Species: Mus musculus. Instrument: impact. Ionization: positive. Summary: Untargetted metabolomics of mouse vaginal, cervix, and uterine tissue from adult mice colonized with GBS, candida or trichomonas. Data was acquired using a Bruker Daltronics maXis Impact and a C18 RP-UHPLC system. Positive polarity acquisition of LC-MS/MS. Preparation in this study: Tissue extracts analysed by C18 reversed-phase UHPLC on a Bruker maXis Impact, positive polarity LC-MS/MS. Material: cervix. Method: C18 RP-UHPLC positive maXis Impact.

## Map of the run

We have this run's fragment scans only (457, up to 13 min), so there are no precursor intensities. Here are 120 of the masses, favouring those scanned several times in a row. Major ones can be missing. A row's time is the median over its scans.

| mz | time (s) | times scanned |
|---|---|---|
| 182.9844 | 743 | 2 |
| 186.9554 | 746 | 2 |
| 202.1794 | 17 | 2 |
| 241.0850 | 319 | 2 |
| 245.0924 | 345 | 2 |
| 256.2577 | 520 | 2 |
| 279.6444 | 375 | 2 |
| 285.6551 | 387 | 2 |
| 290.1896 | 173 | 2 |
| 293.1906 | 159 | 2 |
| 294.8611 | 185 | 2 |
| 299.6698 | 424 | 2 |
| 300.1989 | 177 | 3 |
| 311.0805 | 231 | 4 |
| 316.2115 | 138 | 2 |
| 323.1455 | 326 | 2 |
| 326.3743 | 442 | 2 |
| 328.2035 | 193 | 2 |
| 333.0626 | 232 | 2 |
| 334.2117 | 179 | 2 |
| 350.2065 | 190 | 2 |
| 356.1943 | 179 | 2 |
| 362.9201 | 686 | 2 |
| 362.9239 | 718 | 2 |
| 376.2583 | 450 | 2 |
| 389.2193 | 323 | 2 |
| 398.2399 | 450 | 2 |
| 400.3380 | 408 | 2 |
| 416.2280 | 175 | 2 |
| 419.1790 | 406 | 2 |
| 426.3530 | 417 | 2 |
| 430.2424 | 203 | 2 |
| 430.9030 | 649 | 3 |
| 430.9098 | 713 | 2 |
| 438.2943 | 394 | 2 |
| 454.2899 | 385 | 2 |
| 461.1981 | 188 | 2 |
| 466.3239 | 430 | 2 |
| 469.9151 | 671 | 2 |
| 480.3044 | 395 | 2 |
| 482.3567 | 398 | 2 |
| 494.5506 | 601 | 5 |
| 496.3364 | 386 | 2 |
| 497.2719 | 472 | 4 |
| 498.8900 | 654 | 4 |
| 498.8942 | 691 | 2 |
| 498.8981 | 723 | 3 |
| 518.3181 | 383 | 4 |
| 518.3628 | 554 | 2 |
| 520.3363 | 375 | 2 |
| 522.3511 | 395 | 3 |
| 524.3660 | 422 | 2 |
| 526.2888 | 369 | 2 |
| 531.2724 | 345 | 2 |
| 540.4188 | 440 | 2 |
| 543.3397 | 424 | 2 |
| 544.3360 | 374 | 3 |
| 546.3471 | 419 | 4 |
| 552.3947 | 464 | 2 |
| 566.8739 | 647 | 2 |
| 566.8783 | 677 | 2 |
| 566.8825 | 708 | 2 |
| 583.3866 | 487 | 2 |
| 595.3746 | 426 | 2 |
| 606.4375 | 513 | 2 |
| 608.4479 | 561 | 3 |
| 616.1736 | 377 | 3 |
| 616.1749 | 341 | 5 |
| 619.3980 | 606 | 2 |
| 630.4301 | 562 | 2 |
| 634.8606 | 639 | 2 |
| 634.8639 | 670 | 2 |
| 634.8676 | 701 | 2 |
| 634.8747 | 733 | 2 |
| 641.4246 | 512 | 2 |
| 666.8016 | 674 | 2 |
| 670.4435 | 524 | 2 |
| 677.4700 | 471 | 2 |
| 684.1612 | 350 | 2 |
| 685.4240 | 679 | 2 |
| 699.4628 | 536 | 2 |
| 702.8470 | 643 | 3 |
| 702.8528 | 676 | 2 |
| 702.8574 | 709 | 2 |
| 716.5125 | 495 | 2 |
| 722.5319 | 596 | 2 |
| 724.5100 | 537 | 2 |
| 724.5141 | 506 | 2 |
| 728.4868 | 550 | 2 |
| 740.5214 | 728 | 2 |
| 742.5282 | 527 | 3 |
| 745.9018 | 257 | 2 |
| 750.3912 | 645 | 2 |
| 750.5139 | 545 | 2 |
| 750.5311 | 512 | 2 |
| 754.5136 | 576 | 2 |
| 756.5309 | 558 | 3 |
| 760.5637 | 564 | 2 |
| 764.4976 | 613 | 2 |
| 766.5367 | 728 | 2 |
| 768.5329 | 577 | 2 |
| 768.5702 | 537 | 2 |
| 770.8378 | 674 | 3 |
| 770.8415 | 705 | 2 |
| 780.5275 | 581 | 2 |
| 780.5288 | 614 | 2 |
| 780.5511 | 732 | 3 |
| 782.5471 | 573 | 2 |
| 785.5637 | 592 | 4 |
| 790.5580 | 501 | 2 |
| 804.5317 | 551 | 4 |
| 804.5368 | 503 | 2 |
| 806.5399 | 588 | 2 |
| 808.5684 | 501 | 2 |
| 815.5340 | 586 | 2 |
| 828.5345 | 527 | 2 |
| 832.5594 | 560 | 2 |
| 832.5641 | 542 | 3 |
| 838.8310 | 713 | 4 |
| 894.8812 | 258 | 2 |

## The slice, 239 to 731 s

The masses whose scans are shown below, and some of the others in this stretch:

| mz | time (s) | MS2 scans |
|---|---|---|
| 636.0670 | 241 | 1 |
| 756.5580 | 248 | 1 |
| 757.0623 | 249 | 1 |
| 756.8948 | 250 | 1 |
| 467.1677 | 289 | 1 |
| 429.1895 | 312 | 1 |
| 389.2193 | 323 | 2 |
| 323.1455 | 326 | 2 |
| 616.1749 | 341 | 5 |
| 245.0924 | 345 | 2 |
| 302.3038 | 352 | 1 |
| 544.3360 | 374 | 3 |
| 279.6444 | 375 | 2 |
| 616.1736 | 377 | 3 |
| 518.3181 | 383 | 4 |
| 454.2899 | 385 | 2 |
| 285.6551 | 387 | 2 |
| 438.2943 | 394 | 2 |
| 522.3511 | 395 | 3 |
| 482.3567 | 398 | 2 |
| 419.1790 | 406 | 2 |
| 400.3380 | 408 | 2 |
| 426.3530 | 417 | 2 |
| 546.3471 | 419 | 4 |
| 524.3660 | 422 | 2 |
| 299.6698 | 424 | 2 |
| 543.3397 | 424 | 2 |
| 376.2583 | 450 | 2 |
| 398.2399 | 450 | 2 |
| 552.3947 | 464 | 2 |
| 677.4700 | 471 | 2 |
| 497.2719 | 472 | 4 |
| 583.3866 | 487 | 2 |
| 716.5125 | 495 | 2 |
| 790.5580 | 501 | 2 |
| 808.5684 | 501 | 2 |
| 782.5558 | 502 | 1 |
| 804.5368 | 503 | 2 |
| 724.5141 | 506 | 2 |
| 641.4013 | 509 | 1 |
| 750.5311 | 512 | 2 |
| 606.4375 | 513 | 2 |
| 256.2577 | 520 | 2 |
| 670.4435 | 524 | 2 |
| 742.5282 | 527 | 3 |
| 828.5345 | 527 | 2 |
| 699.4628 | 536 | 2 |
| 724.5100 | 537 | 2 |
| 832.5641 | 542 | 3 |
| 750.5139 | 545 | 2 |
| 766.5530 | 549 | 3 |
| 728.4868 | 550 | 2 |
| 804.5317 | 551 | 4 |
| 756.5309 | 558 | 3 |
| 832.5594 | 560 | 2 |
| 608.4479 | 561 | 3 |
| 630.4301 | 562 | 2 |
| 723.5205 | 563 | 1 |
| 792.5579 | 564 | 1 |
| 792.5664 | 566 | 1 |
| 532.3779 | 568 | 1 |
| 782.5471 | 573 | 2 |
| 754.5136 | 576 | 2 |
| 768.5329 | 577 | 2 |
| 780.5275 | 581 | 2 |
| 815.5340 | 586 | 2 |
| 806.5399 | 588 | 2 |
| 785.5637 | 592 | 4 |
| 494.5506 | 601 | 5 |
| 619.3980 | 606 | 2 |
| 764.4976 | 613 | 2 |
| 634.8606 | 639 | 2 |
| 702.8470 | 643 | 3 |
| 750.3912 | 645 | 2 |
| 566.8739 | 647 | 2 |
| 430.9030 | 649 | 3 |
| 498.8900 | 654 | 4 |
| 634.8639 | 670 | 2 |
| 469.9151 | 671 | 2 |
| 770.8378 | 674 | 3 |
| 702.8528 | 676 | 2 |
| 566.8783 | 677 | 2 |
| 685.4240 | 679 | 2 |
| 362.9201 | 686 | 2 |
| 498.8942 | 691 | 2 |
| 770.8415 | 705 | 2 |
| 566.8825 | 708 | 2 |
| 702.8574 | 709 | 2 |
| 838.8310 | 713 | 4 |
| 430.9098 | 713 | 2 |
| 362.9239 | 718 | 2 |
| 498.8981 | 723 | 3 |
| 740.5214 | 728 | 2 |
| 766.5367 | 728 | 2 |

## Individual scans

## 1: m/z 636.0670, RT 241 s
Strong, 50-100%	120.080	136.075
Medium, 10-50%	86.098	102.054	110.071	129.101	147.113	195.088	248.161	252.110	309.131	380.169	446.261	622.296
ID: Small ions: 102.054 C4H8NO2+.

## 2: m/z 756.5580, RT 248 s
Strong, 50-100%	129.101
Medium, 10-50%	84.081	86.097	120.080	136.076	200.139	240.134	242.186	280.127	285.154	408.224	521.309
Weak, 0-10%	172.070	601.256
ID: Small ions: 120.080 C8H10N+, 86.097 C5H12N+, 84.081 C5H10N+.

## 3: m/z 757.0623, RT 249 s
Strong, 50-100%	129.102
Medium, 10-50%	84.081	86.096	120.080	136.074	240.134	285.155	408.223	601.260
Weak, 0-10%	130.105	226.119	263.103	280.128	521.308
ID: Small ions: 86.096 C5H12N+, 84.081 C5H10N+.

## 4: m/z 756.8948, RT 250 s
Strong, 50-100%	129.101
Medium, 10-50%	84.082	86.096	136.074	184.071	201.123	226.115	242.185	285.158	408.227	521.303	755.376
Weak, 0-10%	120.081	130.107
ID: Small ions: 86.096 C5H12N+, 84.082 C5H10N+.

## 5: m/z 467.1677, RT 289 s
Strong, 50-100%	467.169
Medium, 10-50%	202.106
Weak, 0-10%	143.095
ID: Ion formula C24H28NaO8+; adduct and structure open. Another ion of the same compound would help confirm this.

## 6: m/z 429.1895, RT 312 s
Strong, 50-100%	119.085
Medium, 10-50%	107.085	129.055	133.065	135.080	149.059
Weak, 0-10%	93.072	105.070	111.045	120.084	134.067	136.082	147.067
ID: Ion formula C24H29O7+; adduct and structure open. (p = 0.94).
Annotated peaks: 105.070: C8H9+; 107.085: C8H11+; 111.045: C6H7O2+; 119.085: C9H11+; 129.055: C6H9O3+; 133.065: C9H9O+; 135.080: C9H11O+; 149.059: C9H9O2+

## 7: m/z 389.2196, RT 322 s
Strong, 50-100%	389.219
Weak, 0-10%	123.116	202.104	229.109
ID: Tentative composition C23H30N2NaO2+. A better scan would help confirm this. (p = 0.73).
Annotated peaks: 123.116: C9H15+; 389.219: C23H30N2NaO2+ precursor

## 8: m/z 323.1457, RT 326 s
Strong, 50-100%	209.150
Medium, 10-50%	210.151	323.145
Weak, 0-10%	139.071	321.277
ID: Ion formula C15H24NaO6+; adduct and structure open. A better scan would help confirm this. (p = 0.90).
Annotated peaks: 139.071: C6H12NaO2+; 323.145: C15H24NaO6+ precursor

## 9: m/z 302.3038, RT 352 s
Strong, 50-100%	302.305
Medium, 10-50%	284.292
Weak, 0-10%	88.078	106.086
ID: Ion formula C18H40NO2+; adduct and structure open. (p = 1.00).
Annotated peaks: 284.292: C18H38NO+ (H2O lost); 302.305: C18H40NO2+ precursor

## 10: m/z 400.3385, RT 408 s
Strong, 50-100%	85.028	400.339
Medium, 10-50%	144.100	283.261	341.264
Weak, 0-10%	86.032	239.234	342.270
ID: Ion formula C23H46NO4+; adduct and structure open. (p = 1.00). Class: Fatty Acyls.
Annotated peaks: 85.028: C4H5O2+; 144.100: C7H14NO2+; 239.234: C16H31O+; 283.261: C18H35O2+; 341.264: C20H37O4+ (C3H9N lost); 400.339: C23H46NO4+ precursor

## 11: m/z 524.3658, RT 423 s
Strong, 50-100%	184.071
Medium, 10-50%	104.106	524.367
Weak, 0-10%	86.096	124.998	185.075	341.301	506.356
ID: [M+H]+ of LPC 18:0, C26H54NO7P (rule-based lipid annotation). Branching and the place of the chain on the backbone are not determined.
Annotated peaks: 86.096: C5H12N+; 104.106: C5H14NO+; 124.998: C2H6O4P+; 341.301: C21H41O3+; 506.356: C26H53NO6P+ (H2O lost); 524.367: C26H55NO7P+ precursor

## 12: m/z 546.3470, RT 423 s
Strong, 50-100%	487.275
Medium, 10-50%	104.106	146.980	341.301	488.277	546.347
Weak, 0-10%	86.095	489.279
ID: Elutes with scan 11, and the two masses fit one molecule, C26H54NO7P, as [M+H]+ there and [M+Na]+ here. So this ion is probably C26H54NNaO7P+.
Annotated peaks: 86.095: C5H12N+; 104.106: C5H14NO+; 146.980: C2H5NaO4P+; 341.301: C21H41O3+; 487.275: C23H45NaO7P+ (C3H9N lost); 546.347: C26H54NNaO7P+ precursor

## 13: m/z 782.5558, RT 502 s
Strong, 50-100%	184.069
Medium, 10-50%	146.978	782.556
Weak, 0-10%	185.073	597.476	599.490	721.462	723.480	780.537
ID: Tentative composition C42H82NNaO8P+. A better scan would help confirm this. (p = 0.78).
Annotated peaks: 723.480: C39H73NaO8P+ (C3H9N lost); 782.556: C42H82NNaO8P+ precursor

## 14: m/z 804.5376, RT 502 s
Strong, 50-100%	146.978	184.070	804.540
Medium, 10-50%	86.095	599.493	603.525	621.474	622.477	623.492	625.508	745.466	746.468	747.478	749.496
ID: Ion formula C44H80NNaO8P+; adduct and structure open. (p = 0.98).
Annotated peaks: 86.095: C5H12N+; 745.466: C41H71NaO8P+ (C3H9N lost); 746.468: C40H70NNaO8P+ (C4H10 lost); 749.496: C41H75NaO8P+ (C3H5N lost); 804.540: C44H80NNaO8P+ precursor

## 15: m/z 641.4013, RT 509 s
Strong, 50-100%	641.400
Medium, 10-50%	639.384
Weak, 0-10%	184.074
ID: Tentative composition C36H58NaO8+. A better scan would help confirm this.

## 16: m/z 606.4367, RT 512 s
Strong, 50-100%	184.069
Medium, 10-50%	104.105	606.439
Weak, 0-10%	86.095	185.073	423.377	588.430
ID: Ion formula C32H65NO7P+; adduct and structure open.

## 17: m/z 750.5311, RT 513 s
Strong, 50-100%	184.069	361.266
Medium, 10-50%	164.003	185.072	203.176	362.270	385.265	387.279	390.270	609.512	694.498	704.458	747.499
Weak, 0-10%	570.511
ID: Ion formula C43H77NO7P+; adduct and structure open.

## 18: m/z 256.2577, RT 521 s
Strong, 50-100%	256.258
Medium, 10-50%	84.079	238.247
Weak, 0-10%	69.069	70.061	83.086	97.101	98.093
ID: Losses from the precursor: H2O to 238.247.

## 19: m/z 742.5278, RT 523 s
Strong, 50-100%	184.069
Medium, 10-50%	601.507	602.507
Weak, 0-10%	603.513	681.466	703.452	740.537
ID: Ion formula C41H77NO8P+; adduct and structure open. Much of the strong signal is not assigned to this ion.

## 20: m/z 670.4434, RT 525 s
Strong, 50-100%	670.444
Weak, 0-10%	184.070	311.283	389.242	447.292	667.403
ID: PC 28:4, C36H64NO8P, [M+H]+; phosphatidylcholine by its class-specific fragments.
Annotated peaks: 389.242: C20H38O5P+; 670.444: C36H65NO8P+ precursor

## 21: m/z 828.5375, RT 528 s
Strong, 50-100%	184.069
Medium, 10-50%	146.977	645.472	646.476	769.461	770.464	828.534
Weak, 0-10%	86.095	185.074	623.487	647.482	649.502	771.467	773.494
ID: Tentative composition C46H80NNaO8P+. (p = 0.53).
Annotated peaks: 86.095: C5H12N+; 770.464: C42H70NNaO8P+ (C4H10 lost)

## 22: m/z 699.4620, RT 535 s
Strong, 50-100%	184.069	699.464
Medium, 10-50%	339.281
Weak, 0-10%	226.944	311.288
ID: Tentative composition C37H68N2O8P+. A better scan would help confirm this.

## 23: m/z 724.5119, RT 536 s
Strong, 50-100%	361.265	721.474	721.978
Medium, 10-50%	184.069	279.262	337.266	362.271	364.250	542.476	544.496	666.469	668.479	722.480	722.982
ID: Tentative composition C39H76NNaO7P+. Another ion of the same compound would help confirm this.

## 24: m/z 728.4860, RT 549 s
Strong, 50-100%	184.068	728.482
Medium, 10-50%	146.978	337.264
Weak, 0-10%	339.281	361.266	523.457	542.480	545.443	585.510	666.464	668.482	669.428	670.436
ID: Tentative composition C39H71NO9P+. A better scan would help confirm this.

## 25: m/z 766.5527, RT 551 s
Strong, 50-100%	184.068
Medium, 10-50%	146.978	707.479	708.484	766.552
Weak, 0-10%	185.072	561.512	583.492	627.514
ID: Tentative composition C40H81NO10P+. A better scan would help confirm this. Much of the strong signal is not assigned to this ion.

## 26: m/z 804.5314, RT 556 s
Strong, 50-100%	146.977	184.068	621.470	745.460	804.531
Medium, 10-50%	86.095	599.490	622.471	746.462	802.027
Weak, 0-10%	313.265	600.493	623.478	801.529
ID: Losses from the precursor: C3H9N to 745.460. Small ions: 86.095 C5H12N+.

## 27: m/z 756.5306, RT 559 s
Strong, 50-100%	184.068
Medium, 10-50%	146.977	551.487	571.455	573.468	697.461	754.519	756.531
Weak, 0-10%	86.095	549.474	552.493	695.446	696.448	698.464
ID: Losses from the precursor: C3H9N to 697.461. Small ions: 86.095 C5H12N+.

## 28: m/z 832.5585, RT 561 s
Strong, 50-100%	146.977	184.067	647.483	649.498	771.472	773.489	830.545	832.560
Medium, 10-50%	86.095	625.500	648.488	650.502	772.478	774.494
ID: Losses from the precursor: C3H9N to 773.489. Small ions: 86.095 C5H12N+.

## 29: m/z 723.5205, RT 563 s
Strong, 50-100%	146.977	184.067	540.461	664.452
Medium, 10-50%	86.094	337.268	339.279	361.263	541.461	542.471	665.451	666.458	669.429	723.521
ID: Losses from the precursor: C3H9N to 664.452. Small ions: 86.094 C5H12N+.

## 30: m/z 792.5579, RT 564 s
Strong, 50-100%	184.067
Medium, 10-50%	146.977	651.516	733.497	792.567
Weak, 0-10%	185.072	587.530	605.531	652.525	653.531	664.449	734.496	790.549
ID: Tentative composition C45H79NO8P+. A better scan would help confirm this. Much of the strong signal is not assigned to this ion.

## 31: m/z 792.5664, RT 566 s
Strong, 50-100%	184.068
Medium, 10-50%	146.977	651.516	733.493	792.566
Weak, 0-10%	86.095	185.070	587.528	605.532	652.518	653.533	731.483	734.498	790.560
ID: Tentative composition C42H83NO10P+.

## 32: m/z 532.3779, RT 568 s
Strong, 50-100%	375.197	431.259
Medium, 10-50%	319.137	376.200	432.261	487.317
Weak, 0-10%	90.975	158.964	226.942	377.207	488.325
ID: Losses from the precursor: C2H7N to 487.317. Formula candidates: C26H55NNaO8+ 0.09.

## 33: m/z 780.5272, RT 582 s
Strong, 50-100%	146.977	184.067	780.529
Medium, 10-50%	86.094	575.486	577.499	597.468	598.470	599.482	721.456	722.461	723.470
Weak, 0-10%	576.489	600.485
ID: Losses from the precursor: C3H9N to 721.456. Small ions: 86.094 C5H12N+.

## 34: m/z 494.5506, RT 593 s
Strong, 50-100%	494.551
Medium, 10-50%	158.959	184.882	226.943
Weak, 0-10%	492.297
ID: Likely inorganic or metal-containing ion. A better scan would help confirm this. (p = 0.74)

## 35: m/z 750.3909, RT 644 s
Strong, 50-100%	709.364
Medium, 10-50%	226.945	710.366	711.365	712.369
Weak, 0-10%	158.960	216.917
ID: Formula candidates: C34H66KNO12P+ 0.13.

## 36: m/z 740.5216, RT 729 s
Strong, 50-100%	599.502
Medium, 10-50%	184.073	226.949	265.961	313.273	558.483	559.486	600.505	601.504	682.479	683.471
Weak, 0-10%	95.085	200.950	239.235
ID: Ion formula C41H75NO8P+; adduct and structure open. (p = 0.99).
Annotated peaks: 95.085: C7H11+; 239.235: C16H31O+; 313.273: C19H37O3+; 558.483: C36H64NO3+; 599.502: C39H67O4+; 682.479: C38H69NO7P+ (C3H6O lost)

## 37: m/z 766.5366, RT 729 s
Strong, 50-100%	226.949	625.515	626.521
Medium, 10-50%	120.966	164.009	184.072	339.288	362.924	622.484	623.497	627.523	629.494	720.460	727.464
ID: Ion formula C43H77NO8P+; adduct and structure open. (p = 0.97). Class: Glycerophospholipids.
Annotated peaks: 164.009: C4H7NO4P+; 339.288: C21H39O3+; 625.515: C41H69O4+; 626.521: C37H73NO4P+

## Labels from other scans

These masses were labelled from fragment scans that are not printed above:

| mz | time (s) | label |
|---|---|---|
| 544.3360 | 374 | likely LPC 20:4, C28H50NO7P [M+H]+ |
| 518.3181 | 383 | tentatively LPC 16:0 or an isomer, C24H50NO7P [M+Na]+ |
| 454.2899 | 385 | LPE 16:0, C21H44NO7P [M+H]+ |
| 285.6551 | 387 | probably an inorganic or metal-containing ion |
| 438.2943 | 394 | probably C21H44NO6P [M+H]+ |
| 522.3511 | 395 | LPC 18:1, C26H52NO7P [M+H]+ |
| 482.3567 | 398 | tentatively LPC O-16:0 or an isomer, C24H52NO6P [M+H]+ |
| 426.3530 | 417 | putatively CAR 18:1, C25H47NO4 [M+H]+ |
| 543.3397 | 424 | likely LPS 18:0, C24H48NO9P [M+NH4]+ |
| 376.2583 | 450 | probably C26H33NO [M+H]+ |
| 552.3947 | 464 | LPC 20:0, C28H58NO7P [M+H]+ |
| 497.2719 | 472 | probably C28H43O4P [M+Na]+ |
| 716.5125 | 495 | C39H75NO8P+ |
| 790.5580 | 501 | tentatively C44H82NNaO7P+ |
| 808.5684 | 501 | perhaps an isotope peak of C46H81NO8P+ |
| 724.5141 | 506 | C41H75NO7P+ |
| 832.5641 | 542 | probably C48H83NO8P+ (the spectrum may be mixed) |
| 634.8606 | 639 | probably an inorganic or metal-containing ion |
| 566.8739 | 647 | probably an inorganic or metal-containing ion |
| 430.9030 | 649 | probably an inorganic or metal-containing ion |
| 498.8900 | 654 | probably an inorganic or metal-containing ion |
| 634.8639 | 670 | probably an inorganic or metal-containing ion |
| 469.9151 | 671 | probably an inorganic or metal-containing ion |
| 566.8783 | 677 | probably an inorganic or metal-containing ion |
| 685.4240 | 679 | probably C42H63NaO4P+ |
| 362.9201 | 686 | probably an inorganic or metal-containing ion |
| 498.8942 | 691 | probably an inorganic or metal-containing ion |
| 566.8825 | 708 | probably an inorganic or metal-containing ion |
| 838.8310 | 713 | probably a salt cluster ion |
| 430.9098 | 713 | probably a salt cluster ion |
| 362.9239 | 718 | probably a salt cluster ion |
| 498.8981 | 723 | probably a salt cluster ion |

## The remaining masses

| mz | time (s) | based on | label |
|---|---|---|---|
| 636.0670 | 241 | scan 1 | unassigned |
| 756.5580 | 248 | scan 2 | unassigned |
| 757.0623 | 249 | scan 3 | unassigned |
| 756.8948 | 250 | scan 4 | unassigned |
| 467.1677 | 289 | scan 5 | probably C24H28NaO8+ |
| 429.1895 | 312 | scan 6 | C24H29O7+ |
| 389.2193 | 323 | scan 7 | tentatively C23H30N2NaO2+ |
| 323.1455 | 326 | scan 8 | probably C15H24NaO6+ |
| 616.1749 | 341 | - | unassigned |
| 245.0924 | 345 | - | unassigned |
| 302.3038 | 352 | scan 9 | C18H40NO2+ |
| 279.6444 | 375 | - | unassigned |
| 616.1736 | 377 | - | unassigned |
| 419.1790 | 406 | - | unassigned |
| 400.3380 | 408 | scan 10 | C23H46NO4+ |
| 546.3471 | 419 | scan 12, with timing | probably [M+Na]+ of the molecule that gives 524.3660 (LPC 18:0) |
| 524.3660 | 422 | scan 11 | LPC 18:0, C26H54NO7P [M+H]+ |
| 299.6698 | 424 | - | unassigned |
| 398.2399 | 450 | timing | probably [M+Na]+ of the molecule that gives 376.2583 (C26H33NO) |
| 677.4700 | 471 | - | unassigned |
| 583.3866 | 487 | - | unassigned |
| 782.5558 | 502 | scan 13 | tentatively C42H82NNaO8P+ |
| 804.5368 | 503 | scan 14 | C44H80NNaO8P+ |
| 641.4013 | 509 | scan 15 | tentatively C36H58NaO8+ |
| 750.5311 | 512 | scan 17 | probably C43H77NO7P+ |
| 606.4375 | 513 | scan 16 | probably C32H65NO7P+ |
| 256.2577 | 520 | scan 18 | unassigned |
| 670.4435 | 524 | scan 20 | PC 28:4, C36H64NO8P [M+H]+ |
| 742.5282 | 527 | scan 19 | probably C41H77NO8P+ (the spectrum may be mixed) |
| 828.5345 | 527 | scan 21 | tentatively C46H80NNaO8P+ |
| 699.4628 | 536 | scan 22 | tentatively C37H68N2O8P+ |
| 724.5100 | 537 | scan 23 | tentatively C39H76NNaO7P+ |
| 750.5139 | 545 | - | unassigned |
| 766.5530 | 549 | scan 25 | tentatively C40H81NO10P+ (the spectrum may be mixed) |
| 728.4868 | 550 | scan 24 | tentatively C39H71NO9P+ |
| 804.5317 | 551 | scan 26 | unassigned |
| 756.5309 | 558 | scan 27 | unassigned |
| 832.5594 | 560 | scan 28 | unassigned |
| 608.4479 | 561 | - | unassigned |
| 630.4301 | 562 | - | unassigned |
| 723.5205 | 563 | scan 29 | unassigned |
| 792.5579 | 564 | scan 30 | tentatively C45H79NO8P+ (the spectrum may be mixed) |
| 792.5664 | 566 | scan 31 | tentatively C42H83NO10P+ |
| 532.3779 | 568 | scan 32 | unassigned |
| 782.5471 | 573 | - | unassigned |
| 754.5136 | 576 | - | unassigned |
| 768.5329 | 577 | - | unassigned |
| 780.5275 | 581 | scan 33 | unassigned |
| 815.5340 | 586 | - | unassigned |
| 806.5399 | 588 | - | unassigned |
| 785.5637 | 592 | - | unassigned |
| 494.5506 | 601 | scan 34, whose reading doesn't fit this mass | unassigned |
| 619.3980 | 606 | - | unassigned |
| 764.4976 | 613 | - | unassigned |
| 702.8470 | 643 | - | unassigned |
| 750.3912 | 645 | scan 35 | unassigned |
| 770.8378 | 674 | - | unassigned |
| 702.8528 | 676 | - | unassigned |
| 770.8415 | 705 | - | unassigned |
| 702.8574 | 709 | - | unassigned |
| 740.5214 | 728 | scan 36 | C41H75NO8P+ |
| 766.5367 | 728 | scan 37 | C43H77NO8P+ |

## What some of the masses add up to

- At 422 s, 2 masses probably come from one molecule, LPC 18:0 (C26H54NO7P): 524.3660 [M+H]+ and 546.3471 [M+Na]+.
- At 450 s, 2 masses probably come from one molecule, C26H33NO: 376.2583 [M+H]+ and 398.2399 [M+Na]+.